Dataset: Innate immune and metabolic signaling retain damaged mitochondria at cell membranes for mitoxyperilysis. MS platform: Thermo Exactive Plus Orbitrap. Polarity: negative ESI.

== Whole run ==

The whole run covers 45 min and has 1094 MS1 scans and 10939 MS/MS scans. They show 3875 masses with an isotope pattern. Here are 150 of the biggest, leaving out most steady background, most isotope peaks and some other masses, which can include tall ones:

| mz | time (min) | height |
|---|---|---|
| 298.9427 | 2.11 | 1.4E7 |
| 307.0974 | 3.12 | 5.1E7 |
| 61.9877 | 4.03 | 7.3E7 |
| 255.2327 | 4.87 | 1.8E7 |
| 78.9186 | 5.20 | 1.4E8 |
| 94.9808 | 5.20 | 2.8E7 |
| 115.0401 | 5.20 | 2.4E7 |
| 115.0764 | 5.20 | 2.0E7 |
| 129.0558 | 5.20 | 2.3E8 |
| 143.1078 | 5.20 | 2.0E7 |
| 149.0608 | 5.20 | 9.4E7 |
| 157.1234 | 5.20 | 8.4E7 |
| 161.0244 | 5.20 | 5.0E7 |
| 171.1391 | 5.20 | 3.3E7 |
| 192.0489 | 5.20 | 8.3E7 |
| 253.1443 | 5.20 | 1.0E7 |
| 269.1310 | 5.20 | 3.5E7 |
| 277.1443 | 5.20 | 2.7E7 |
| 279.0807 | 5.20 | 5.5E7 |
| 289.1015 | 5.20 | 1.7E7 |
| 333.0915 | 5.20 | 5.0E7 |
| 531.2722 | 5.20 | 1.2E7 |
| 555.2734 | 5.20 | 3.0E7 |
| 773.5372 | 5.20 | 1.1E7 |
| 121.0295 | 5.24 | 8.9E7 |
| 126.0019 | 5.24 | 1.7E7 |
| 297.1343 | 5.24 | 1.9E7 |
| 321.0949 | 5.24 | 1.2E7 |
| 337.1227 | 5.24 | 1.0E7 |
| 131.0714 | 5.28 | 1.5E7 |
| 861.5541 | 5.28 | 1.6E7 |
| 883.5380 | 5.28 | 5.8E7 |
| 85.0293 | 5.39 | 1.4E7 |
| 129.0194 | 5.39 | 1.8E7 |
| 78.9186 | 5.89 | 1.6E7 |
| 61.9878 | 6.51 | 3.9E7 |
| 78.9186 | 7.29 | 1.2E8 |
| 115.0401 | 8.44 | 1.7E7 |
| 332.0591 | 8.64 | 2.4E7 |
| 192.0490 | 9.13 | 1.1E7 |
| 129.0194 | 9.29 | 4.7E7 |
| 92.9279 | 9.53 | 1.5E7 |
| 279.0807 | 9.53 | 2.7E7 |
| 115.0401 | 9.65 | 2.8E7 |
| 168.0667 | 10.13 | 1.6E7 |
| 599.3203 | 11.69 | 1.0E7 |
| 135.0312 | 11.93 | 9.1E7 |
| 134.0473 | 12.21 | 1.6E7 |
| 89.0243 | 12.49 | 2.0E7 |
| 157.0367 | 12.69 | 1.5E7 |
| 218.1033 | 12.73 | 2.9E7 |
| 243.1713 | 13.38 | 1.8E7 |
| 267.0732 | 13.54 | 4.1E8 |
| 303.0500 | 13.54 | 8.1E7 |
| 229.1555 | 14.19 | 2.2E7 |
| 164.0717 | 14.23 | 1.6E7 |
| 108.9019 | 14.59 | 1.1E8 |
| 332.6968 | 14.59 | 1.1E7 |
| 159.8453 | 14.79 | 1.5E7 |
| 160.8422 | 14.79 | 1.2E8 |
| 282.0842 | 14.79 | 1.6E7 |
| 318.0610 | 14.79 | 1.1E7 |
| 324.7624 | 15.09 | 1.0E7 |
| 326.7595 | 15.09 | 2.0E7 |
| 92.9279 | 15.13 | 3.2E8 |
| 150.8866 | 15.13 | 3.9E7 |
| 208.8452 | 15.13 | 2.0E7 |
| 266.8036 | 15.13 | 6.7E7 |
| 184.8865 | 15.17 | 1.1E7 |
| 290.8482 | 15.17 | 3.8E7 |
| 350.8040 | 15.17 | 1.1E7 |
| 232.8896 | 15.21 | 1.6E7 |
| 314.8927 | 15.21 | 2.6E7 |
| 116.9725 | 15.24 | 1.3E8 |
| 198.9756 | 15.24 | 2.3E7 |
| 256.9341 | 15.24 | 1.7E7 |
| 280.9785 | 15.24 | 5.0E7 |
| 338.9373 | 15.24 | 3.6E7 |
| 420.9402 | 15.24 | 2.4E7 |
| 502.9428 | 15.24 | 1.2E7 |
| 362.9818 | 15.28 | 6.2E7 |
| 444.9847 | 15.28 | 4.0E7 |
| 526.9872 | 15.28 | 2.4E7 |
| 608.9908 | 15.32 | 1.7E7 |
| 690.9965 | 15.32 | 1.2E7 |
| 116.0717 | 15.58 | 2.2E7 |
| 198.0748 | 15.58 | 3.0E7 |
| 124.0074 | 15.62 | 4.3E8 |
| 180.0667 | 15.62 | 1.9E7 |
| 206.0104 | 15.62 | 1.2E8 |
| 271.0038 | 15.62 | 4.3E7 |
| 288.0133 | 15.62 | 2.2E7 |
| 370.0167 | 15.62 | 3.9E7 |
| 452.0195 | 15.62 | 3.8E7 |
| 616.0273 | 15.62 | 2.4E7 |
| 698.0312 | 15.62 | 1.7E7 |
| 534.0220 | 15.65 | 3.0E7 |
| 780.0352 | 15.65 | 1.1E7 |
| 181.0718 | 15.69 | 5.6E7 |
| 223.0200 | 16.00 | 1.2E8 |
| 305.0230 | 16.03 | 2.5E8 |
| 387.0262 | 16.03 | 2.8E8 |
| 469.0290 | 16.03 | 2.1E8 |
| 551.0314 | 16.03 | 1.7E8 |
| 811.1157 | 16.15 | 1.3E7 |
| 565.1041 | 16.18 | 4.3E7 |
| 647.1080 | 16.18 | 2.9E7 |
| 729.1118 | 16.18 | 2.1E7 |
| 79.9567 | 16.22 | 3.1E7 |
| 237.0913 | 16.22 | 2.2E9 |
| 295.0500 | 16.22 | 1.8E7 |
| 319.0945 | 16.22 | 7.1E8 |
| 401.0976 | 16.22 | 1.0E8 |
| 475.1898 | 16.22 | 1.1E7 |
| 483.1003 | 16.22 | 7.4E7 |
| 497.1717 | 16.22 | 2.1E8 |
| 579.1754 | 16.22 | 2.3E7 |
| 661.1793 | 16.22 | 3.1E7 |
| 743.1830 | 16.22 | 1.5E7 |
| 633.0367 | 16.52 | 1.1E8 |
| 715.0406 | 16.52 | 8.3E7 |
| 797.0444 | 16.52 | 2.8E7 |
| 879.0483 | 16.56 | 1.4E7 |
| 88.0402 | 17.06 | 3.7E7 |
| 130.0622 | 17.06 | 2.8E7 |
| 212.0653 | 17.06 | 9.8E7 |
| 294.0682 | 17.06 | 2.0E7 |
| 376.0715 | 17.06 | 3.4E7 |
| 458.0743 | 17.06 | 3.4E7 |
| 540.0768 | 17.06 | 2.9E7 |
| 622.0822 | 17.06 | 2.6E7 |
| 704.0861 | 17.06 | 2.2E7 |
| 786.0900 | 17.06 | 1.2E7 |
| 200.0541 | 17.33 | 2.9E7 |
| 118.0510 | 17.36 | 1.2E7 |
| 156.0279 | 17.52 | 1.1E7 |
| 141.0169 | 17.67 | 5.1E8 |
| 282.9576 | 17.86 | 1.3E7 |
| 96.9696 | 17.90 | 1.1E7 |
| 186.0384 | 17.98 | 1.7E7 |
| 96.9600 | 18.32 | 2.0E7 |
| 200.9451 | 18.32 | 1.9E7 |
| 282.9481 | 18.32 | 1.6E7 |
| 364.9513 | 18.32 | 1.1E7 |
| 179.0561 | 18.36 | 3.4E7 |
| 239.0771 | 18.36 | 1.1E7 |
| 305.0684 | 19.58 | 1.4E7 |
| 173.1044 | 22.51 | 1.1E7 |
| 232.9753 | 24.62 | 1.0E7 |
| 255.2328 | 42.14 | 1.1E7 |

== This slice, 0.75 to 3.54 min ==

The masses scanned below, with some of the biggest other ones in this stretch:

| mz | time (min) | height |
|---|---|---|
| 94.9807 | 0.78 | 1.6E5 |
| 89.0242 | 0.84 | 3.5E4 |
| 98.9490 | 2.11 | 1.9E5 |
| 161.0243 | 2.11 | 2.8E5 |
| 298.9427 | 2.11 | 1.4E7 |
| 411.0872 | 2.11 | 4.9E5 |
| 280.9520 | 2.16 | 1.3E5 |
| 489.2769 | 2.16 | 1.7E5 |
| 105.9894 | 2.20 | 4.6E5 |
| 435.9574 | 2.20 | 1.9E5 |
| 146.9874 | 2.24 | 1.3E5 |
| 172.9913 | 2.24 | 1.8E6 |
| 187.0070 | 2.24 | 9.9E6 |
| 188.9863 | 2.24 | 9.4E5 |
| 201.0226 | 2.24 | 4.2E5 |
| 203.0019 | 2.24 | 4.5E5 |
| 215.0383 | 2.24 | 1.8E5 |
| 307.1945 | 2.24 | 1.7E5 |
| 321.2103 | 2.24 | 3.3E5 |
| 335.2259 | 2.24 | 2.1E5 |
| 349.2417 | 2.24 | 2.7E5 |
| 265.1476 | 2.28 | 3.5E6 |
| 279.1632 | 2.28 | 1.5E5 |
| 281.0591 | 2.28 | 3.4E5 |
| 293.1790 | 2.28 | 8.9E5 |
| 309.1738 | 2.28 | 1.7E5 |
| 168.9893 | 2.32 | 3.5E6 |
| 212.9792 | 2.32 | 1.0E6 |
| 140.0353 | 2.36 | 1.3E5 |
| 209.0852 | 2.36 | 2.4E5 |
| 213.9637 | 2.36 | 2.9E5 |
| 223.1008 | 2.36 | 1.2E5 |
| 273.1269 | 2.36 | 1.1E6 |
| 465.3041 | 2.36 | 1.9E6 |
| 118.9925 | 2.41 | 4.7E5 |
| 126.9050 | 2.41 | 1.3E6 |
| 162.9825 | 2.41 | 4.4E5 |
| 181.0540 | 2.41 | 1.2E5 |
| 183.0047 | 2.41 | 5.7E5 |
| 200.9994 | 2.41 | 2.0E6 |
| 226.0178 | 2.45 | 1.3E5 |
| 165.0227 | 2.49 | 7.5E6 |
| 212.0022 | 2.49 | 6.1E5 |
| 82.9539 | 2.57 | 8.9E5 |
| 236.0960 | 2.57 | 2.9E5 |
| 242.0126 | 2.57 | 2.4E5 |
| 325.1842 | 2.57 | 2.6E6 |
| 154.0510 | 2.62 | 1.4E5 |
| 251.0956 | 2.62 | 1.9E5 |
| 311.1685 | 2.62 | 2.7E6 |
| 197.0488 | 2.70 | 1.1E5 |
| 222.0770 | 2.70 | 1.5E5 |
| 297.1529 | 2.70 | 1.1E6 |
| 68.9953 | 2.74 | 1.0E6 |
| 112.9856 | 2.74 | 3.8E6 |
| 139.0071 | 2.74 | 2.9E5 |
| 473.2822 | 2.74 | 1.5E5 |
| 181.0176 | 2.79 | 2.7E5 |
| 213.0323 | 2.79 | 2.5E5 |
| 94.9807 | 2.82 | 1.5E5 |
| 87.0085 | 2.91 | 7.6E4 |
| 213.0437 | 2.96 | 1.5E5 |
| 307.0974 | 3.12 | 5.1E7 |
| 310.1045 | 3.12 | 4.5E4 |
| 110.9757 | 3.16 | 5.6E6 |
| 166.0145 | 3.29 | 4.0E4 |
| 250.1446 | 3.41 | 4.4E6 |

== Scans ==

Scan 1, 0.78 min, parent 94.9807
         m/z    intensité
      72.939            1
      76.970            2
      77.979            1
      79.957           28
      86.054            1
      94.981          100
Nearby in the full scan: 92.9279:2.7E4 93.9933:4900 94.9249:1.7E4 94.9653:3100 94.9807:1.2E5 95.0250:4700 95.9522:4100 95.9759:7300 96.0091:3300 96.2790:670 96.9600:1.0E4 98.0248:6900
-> CH3O3S-; most likely CH4O3S as [M-H]-. No structure assigned. Estimated probability 0.99. Likely class: Organic sulfonic acids and derivatives.
Chance of each structure for CH4O3S [M-H]-:
Methanesulfonic acid, CS(=O)(=O)O (0.50)
methanesulfinoperoxoic acid, CS(=O)OO (0.07)
C=S(=O)(O)O (0.05)
something else (0.38)
Peak formulas, by exact mass:
94.981 CH3O3S- (precursor)
76.970 CHO2S-

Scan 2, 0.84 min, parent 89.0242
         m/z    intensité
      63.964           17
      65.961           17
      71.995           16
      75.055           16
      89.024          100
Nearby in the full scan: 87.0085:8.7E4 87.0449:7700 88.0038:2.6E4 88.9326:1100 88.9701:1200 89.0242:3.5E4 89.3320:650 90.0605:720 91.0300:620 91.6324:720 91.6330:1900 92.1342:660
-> Ion formula probably C3H5O3-.

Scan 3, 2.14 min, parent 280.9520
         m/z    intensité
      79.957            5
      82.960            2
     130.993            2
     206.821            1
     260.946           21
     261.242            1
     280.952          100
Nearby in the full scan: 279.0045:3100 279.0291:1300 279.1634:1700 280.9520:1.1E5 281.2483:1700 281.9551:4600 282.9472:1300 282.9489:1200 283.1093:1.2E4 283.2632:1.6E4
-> Reads as inorganic or metal-containing ion. Estimated probability 0.80.

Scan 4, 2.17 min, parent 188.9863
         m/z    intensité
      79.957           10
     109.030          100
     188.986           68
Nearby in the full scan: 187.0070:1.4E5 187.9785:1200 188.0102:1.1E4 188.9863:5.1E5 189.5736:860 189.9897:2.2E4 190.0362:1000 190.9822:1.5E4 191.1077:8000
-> C6H5O5S-; most likely C6H6O5S as [M-H]-. No structure assigned. Estimated probability 1.00.
Chance of each structure for C6H6O5S [M-H]-:
Pyrocatechol sulfate, O=S(=O)(O)Oc1ccccc1O (0.21)
Quinol sulfate, O=S(=O)(O)Oc1ccc(O)cc1 (0.05)
something else (0.74)
Peak formulas, by exact mass:
188.986 C6H5O5S- (precursor)
109.030 C6H5O2-

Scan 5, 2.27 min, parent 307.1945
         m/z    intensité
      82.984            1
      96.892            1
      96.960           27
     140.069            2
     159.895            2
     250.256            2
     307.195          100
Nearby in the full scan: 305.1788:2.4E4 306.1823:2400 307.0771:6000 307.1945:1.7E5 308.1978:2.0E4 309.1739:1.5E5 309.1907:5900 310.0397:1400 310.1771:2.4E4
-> Formula candidates: C15H31O4S- 0.38.

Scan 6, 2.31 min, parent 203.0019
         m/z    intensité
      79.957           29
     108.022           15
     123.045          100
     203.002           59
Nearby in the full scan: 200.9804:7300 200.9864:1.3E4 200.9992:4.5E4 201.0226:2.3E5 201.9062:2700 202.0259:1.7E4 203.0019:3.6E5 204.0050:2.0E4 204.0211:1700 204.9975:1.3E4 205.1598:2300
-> C7H7O5S-; most likely C7H8O5S as [M-H]-. No structure assigned. Estimated probability 0.98.
Chance of each structure for C7H8O5S [M-H]-:
2-Methoxyphenol sulfate, COc1ccccc1OS(=O)(=O)O (0.26)
3-Methoxyphenol sulfate, COc1cccc(OS(=O)(=O)O)c1 (0.07)
something else (0.67)
Peak formulas, by exact mass:
203.002 C7H7O5S- (precursor)
123.045 C7H7O2-
108.022 C6H4O2-•

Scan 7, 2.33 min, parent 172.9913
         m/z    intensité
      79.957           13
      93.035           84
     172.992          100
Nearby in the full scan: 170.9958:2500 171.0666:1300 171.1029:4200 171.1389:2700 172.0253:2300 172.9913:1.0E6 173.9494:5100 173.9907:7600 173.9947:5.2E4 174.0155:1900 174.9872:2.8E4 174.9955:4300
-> [M-H]- of C6H6O4S: Phenylsulfate, O=S(=O)(O)Oc1ccccc1. Estimated probability 0.91.
Chance of each structure for C6H6O4S [M-H]-:
Phenylsulfate, O=S(=O)(O)Oc1ccccc1 (0.91)
something else (0.09)
Peak formulas, by exact mass:
172.992 C6H5O4S- (precursor)
93.035 C6H5O-

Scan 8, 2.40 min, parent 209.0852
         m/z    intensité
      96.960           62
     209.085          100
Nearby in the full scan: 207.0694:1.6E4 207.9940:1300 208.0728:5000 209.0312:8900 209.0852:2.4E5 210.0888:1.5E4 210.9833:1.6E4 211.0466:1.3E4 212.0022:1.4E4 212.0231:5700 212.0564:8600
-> C8H17O4S-; most likely C8H18O4S as [M-H]-. No structure assigned. Estimated probability 0.86. Likely class: Organic sulfuric acids and derivatives. A better scan would help confirm this.
Chance of each structure for C8H18O4S [M-H]-:
2-Ethylhexyl sulfate, CCCCC(CC)COS(=O)(=O)O (0.28)
2-methylheptyl hydrogen sulfate, CCCCCC(C)COS(=O)(=O)O (0.12)
Octyl sulfate, CCCCCCCCOS(=O)(=O)O (0.06)
2-propylpentyl hydrogen sulfate, CCCC(CCC)COS(=O)(=O)O (0.04)
4-ethylhexyl hydrogen sulfate, CCC(CC)CCCOS(=O)(=O)O (0.03)
something else (0.47)
Peak formulas, by exact mass:
209.085 C8H17O4S- (precursor)
96.960 HO4S-

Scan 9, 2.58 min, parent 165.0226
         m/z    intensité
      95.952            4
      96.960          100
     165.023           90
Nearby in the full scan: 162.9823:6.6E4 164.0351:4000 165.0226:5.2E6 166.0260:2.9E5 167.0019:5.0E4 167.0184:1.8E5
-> C5H9O4S-; most likely C5H10O4S as [M-H]-. No structure assigned. Estimated probability 0.99. Likely class: Organic sulfuric acids and derivatives.
Chance of each structure for C5H10O4S [M-H]-:
[(3-methylbut-2-en-1-yl)oxy]sulfonic acid, CC(C)=CCOS(=O)(=O)O (0.16)
pent-2-enyl hydrogen sulfate, CCC=CCOS(=O)(=O)O (in silico) (0.03)
something else (0.81)
Peak formulas, by exact mass:
165.023 C5H9O4S- (precursor)
96.960 HO4S-

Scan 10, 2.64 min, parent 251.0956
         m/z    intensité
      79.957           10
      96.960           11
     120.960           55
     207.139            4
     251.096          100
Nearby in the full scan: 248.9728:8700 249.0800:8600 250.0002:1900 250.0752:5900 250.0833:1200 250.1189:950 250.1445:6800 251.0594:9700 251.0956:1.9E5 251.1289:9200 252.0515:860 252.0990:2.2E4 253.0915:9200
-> C10H19O5S-; most likely C10H20O5S as [M-H]-. No structure assigned. Estimated probability 0.96. Likely class: Organic sulfonic acids and derivatives.
Chance of each structure for C10H20O5S [M-H]-:
2-octoxy-2-oxoethanesulfonic acid, CCCCCCCCOC(=O)CS(=O)(=O)O (0.31)
2-(6-methylheptoxy)-2-oxoethanesulfonic acid, CC(C)CCCCCOC(=O)CS(=O)(=O)O (0.06)
CCCCC(CC)COC(=O)CS(=O)(=O)O (in silico) (0.05)
something else (0.58)
Peak formulas, by exact mass:
251.096 C10H19O5S- (precursor)
120.960 C2HO4S-
96.960 HO4S-

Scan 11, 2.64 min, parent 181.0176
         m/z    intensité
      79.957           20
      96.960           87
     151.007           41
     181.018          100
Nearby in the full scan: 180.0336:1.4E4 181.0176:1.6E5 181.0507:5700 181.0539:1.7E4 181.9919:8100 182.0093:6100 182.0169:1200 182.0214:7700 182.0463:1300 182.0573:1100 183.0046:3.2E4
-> C5H9O5S-; most likely C5H10O5S as [M-H]-. No structure assigned. Estimated probability 0.99. Likely class: Organic sulfuric acids and derivatives.
Chance of each structure for C5H10O5S [M-H]-:
CC1(COS(=O)(=O)O)COC1 (in silico) (0.11)
(5-methyl-2,2-dioxo-1,3,2-dioxathian-5-yl)methanol, CC1(CO)COS(=O)(=O)OC1 (0.07)
something else (0.82)
Peak formulas, by exact mass:
181.018 C5H9O5S- (precursor)
151.007 C4H7O4S-
96.960 HO4S-

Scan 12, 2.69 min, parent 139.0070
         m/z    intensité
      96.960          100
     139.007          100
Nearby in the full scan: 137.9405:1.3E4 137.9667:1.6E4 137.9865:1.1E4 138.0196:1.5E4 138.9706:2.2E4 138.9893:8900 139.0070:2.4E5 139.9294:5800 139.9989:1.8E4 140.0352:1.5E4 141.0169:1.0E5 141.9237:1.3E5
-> C3H7O4S-; most likely C3H8O4S as [M-H]-. No structure assigned. Estimated probability 0.99. Likely class: Organic sulfuric acids and derivatives.
Chance of each structure for C3H8O4S [M-H]-:
propan-2-yl hydrogen sulfate, CC(C)OS(=O)(=O)O (0.26)
propyl hydrogen sulfate, CCCOS(=O)(=O)O (0.19)
something else (0.55)
Peak formulas, by exact mass:
139.007 C3H7O4S- (precursor)
96.960 HO4S-

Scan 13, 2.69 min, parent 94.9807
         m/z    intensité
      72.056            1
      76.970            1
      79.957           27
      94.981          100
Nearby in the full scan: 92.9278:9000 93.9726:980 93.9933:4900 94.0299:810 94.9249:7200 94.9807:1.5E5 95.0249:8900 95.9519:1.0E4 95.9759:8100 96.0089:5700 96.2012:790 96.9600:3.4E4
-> CH3O3S-; most likely CH4O3S as [M-H]-. No structure assigned. Estimated probability 0.97.
Chance of each structure for CH4O3S [M-H]-:
Methanesulfonic acid, CS(=O)(=O)O (0.23)
O=[SH](O)=CO (0.03)
something else (0.74)
Peak formulas, by exact mass:
94.981 CH3O3S- (precursor)
76.970 CHO2S-

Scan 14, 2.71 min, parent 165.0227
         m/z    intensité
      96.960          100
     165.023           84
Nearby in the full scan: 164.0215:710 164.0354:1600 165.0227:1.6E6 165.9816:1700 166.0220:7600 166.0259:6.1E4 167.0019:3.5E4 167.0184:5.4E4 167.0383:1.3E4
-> C5H9O4S-; most likely C5H10O4S as [M-H]-. No structure assigned. Estimated probability 0.98. Likely class: Organic sulfuric acids and derivatives.
Chance of each structure for C5H10O4S [M-H]-:
[(3-methylbut-2-en-1-yl)oxy]sulfonic acid, CC(C)=CCOS(=O)(=O)O (0.08)
pent-2-enyl hydrogen sulfate, CCC=CCOS(=O)(=O)O (in silico) (0.03)
something else (0.89)
Peak formulas, by exact mass:
165.023 C5H9O4S- (precursor)
96.960 HO4S-

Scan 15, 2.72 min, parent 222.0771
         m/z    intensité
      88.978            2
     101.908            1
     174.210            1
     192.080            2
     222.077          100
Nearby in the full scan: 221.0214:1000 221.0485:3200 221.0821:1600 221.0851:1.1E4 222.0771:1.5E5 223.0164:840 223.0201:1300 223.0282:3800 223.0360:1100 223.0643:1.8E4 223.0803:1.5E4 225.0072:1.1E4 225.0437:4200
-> C11H12NO4-; most likely C11H13NO4 as [M-H]-. No structure assigned.

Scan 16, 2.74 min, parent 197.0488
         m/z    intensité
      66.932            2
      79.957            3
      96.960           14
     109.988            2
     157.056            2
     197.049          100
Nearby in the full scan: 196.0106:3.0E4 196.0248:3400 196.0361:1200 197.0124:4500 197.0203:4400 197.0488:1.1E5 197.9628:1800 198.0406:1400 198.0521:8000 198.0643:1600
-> C6H13O5S-; most likely C6H14O5S as [M-H]-. No structure assigned. Estimated probability 0.90.
Chance of each structure for C6H14O5S [M-H]-:
2-Butoxyethyl hydrogensulphate, CCCCOCCOS(=O)(=O)O (0.25)
something else (0.75)
Peak formulas, by exact mass:
197.049 C6H13O5S- (precursor)
96.960 HO4S-

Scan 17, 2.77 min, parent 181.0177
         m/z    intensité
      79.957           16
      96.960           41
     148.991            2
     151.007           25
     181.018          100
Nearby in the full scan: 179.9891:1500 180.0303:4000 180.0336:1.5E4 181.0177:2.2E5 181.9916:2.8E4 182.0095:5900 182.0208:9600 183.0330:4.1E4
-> C5H9O5S-; most likely C5H10O5S as [M-H]-. No structure assigned. Estimated probability 0.99. Likely class: Organic sulfuric acids and derivatives.
Chance of each structure for C5H10O5S [M-H]-:
CC1(COS(=O)(=O)O)COC1 (in silico) (0.11)
(5-methyl-2,2-dioxo-1,3,2-dioxathian-5-yl)methanol, CC1(CO)COS(=O)(=O)OC1 (0.07)
something else (0.82)
Peak formulas, by exact mass:
181.018 C5H9O5S- (precursor)
151.007 C4H7O4S-
148.991 C4H5O4S-
96.960 HO4S-

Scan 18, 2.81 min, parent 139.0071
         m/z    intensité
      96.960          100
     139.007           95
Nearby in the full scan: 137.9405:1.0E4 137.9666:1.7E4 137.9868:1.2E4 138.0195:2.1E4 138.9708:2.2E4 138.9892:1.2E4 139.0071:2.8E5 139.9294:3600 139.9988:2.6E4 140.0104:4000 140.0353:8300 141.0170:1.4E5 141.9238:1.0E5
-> C3H7O4S-; most likely C3H8O4S as [M-H]-. No structure assigned. Estimated probability 0.99. Likely class: Organic sulfuric acids and derivatives.
Chance of each structure for C3H8O4S [M-H]-:
propan-2-yl hydrogen sulfate, CC(C)OS(=O)(=O)O (0.26)
propyl hydrogen sulfate, CCCOS(=O)(=O)O (0.19)
something else (0.55)
Peak formulas, by exact mass:
139.007 C3H7O4S- (precursor)
96.960 HO4S-

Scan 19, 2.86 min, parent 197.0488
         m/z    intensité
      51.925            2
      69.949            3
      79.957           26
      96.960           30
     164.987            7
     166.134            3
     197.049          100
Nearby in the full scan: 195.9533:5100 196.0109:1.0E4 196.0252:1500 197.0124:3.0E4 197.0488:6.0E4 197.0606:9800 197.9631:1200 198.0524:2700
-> C6H13O5S-; most likely C6H14O5S as [M-H]-. No structure assigned. Estimated probability 0.71. Likely class: Organic sulfuric acids and derivatives.
Chance of each structure for C6H14O5S [M-H]-:
2-Butoxyethyl hydrogensulphate, CCCCOCCOS(=O)(=O)O (0.17)
1-hydroxyhexyl hydrogen sulfate, CCCCCC(O)OS(=O)(=O)O (0.05)
something else (0.78)
Peak formulas, by exact mass:
197.049 C6H13O5S- (precursor)
96.960 HO4S-

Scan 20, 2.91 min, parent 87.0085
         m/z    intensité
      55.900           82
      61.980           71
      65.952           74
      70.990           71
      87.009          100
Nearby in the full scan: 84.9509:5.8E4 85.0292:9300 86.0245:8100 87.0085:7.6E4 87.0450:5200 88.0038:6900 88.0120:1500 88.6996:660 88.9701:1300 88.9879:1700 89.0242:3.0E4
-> Ion formula probably C3H3O3-. Much of the strong signal is not assigned to this ion.

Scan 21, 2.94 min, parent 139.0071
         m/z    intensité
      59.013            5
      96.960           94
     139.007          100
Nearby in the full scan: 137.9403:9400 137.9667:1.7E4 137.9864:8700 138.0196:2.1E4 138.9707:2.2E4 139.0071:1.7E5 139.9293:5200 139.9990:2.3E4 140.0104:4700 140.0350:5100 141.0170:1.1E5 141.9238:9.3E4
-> C3H7O4S-; most likely C3H8O4S as [M-H]-. No structure assigned. Estimated probability 0.98. Likely class: Organic sulfuric acids and derivatives.
Chance of each structure for C3H8O4S [M-H]-:
propyl hydrogen sulfate, CCCOS(=O)(=O)O (0.12)
propan-2-yl hydrogen sulfate, CC(C)OS(=O)(=O)O (0.11)
something else (0.77)
Peak formulas, by exact mass:
139.007 C3H7O4S- (precursor)
96.960 HO4S-
59.013 C2H3O2-

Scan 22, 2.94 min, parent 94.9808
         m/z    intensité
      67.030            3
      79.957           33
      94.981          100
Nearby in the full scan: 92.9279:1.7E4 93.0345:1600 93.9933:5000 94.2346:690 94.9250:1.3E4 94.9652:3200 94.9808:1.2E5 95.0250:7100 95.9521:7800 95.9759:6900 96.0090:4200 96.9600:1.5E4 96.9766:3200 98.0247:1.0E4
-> CH3O3S-; most likely CH4O3S as [M-H]-. No structure assigned. Estimated probability 0.97.
Chance of each structure for CH4O3S [M-H]-:
Methanesulfonic acid, CS(=O)(=O)O (0.45)
O=[SH](O)=CO (0.03)
something else (0.52)

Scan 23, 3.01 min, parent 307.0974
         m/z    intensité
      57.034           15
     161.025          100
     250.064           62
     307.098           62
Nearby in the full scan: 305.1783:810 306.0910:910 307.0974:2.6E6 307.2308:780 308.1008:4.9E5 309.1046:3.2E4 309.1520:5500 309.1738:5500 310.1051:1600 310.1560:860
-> Ion formula C19H15O4-; adduct and structure open. Estimated probability 1.00. Likely class: Coumarins and derivatives.
Peak formulas, by exact mass:
307.098 C19H15O4- (precursor)
250.064 C16H10O3-•
161.025 C9H5O3-
57.034 C3H5O-

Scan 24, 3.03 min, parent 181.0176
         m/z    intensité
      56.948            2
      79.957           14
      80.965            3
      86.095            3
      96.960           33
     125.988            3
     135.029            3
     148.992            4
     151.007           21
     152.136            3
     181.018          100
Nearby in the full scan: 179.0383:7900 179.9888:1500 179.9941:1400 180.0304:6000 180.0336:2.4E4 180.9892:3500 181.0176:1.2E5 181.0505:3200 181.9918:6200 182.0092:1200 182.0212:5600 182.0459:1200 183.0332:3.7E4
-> C5H9O5S-; most likely C5H10O5S as [M-H]-. No structure assigned. Estimated probability 0.98. Likely class: Organic sulfuric acids and derivatives.
Chance of each structure for C5H10O5S [M-H]-:
CC1(COS(=O)(=O)O)COC1 (in silico) (0.11)
(5-methyl-2,2-dioxo-1,3,2-dioxathian-5-yl)methanol, CC1(CO)COS(=O)(=O)OC1 (0.07)
something else (0.82)
Peak formulas, by exact mass:
181.018 C5H9O5S- (precursor)
151.007 C4H7O4S-
148.992 C4H5O4S-
135.029 C4H7O5-
96.960 HO4S-
80.965 HO3S-

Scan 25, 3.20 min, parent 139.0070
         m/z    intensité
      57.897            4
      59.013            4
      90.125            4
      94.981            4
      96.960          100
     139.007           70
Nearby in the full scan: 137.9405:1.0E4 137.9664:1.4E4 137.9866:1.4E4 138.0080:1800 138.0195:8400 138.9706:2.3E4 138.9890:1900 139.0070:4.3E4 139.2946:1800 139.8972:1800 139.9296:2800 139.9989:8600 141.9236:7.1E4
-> C3H7O4S-; most likely C3H8O4S as [M-H]-. No structure assigned. Estimated probability 0.98. Likely class: Organic sulfuric acids and derivatives.
Chance of each structure for C3H8O4S [M-H]-:
propyl hydrogen sulfate, CCCOS(=O)(=O)O (0.12)
propan-2-yl hydrogen sulfate, CC(C)OS(=O)(=O)O (0.11)
something else (0.77)
Peak formulas, by exact mass:
139.007 C3H7O4S- (precursor)
96.960 HO4S-
94.981 CH3O3S-
59.013 C2H3O2-

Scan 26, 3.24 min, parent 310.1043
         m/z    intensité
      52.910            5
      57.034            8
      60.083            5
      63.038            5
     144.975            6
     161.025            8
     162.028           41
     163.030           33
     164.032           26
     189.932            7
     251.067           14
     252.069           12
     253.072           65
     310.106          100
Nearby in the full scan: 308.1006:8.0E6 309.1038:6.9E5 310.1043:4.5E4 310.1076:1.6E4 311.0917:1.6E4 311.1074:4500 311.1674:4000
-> Ion C13H16N3O6-; neutral C13H17N3O6, RDBE 7; structure open.
Peak formulas, by exact mass:
310.106 C13H16N3O6- (precursor)
253.072 C12H13O6-
251.067 C11H11N2O5-
161.025 C9H5O3-
60.083 C3H10N-
57.034 C3H5O-

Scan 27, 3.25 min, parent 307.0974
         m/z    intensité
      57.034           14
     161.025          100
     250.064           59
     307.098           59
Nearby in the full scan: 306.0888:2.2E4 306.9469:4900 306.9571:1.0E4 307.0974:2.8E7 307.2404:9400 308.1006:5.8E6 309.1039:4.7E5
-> Ion formula C19H15O4-; adduct and structure open. Estimated probability 1.00. Likely class: Coumarins and derivatives.
Peak formulas, by exact mass:
307.098 C19H15O4- (precursor)
250.064 C16H10O3-•
161.025 C9H5O3-
57.034 C3H5O-

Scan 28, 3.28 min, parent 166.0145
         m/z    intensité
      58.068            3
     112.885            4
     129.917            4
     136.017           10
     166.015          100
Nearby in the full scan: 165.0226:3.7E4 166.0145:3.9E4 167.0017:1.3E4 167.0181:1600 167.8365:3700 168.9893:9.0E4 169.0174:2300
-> C7H4NO4-; most likely C7H5NO4 as [M-H]-. No structure assigned.

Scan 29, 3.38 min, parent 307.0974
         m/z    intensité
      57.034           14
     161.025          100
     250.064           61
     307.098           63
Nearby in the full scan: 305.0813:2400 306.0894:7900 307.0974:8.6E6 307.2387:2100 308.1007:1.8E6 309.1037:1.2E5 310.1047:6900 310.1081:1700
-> C19H15O4-; most likely C19H16O4 as [M-H]-. No structure assigned. Estimated probability 1.00. Likely class: Coumarins and derivatives.
Peak formulas, by exact mass:
307.098 C19H15O4- (precursor)
250.064 C16H10O3-•
161.025 C9H5O3-
57.034 C3H5O-

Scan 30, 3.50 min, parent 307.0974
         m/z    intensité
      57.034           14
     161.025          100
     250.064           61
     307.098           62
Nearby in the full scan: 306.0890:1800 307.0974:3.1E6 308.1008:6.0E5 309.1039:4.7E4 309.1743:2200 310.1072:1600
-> C19H15O4-; most likely C19H16O4 as [M-H]-. No structure assigned. Estimated probability 1.00. Likely class: Coumarins and derivatives.
Peak formulas, by exact mass:
307.098 C19H15O4- (precursor)
250.064 C16H10O3-•
161.025 C9H5O3-
57.034 C3H5O-

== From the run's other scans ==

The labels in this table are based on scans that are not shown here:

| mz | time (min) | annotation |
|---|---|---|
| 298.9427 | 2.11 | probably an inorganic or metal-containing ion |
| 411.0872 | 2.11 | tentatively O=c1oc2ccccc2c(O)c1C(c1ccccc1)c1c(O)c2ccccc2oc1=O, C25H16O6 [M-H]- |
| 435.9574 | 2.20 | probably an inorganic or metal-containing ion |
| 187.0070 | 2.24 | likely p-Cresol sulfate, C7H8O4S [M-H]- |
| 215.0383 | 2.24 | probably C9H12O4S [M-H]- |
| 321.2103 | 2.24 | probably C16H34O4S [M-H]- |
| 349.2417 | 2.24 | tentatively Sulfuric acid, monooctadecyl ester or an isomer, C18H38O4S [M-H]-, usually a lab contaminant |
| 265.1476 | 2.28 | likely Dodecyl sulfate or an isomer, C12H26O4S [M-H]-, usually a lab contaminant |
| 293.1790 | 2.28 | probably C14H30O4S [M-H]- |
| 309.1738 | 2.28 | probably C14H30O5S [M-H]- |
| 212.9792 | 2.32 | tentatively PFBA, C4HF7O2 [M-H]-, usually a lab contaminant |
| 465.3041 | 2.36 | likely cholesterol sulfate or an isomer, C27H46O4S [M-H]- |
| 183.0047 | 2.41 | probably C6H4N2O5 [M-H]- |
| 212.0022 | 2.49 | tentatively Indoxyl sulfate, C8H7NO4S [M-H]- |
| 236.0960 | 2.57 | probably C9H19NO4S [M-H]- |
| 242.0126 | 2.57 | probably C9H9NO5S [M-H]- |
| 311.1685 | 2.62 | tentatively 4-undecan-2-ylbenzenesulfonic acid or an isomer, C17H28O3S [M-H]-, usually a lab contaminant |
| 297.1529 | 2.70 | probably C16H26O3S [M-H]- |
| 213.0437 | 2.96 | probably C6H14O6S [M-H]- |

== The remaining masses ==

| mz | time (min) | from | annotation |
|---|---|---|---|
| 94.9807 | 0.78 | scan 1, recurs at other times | probably CH4O3S [M-H]- (perhaps background, or a peak's tail) |
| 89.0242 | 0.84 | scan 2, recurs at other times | tentatively C3H5O3- (perhaps background, or a peak's tail) |
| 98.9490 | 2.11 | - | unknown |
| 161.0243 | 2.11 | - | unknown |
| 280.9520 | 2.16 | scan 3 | probably an inorganic or metal-containing ion |
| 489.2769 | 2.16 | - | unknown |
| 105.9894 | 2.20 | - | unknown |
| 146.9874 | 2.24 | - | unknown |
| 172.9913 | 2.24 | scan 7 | Phenylsulfate, C6H6O4S [M-H]- |
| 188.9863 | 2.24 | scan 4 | probably C6H6O5S [M-H]- |
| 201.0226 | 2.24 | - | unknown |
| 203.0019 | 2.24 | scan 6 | probably C7H8O5S [M-H]- |
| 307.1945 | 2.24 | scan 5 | unknown |
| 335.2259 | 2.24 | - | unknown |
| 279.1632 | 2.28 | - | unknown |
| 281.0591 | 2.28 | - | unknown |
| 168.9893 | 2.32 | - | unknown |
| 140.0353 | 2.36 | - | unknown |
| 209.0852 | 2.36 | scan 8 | probably C8H18O4S [M-H]- |
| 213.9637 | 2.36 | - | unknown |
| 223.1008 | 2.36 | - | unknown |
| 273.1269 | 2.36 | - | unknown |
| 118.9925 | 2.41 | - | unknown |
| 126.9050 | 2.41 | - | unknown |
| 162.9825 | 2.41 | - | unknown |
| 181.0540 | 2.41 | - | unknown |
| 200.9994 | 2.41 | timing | probably [M+Cl]- of the molecule that gives 165.0227 (C5H10O4S) |
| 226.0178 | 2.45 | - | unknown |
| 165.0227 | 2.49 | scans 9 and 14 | probably C5H10O4S [M-H]- |
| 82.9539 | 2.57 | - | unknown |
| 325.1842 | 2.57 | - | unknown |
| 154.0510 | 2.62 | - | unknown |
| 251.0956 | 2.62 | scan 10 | probably C10H20O5S [M-H]- |
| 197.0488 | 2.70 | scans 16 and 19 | probably C6H14O5S [M-H]- |
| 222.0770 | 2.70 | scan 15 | probably C11H13NO4 [M-H]- |
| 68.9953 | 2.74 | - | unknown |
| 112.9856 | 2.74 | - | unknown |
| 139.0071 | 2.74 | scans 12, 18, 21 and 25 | probably C3H8O4S [M-H]- |
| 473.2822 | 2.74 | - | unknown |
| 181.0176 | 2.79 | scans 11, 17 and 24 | probably C5H10O5S [M-H]- |
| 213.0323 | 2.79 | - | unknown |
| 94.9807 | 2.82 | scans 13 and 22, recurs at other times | probably CH4O3S [M-H]- (perhaps background, or a peak's tail) |
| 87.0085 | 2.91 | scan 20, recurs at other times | tentatively C3H3O3- (the spectrum may be mixed) (perhaps background, or a peak's tail) |
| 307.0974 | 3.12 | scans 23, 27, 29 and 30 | probably C19H16O4 [M-H]- |
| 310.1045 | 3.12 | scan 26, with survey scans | probably an isotope peak of 307.0974, and not the ion that its scan alone suggests |
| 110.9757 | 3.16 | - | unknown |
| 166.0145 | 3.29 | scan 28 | probably C7H5NO4 [M-H]- |
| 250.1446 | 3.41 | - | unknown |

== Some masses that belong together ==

- At 2.49 min, 2 masses probably come from one molecule, C5H10O4S: 165.0227 [M-H]- and 200.9994 [M+Cl]-.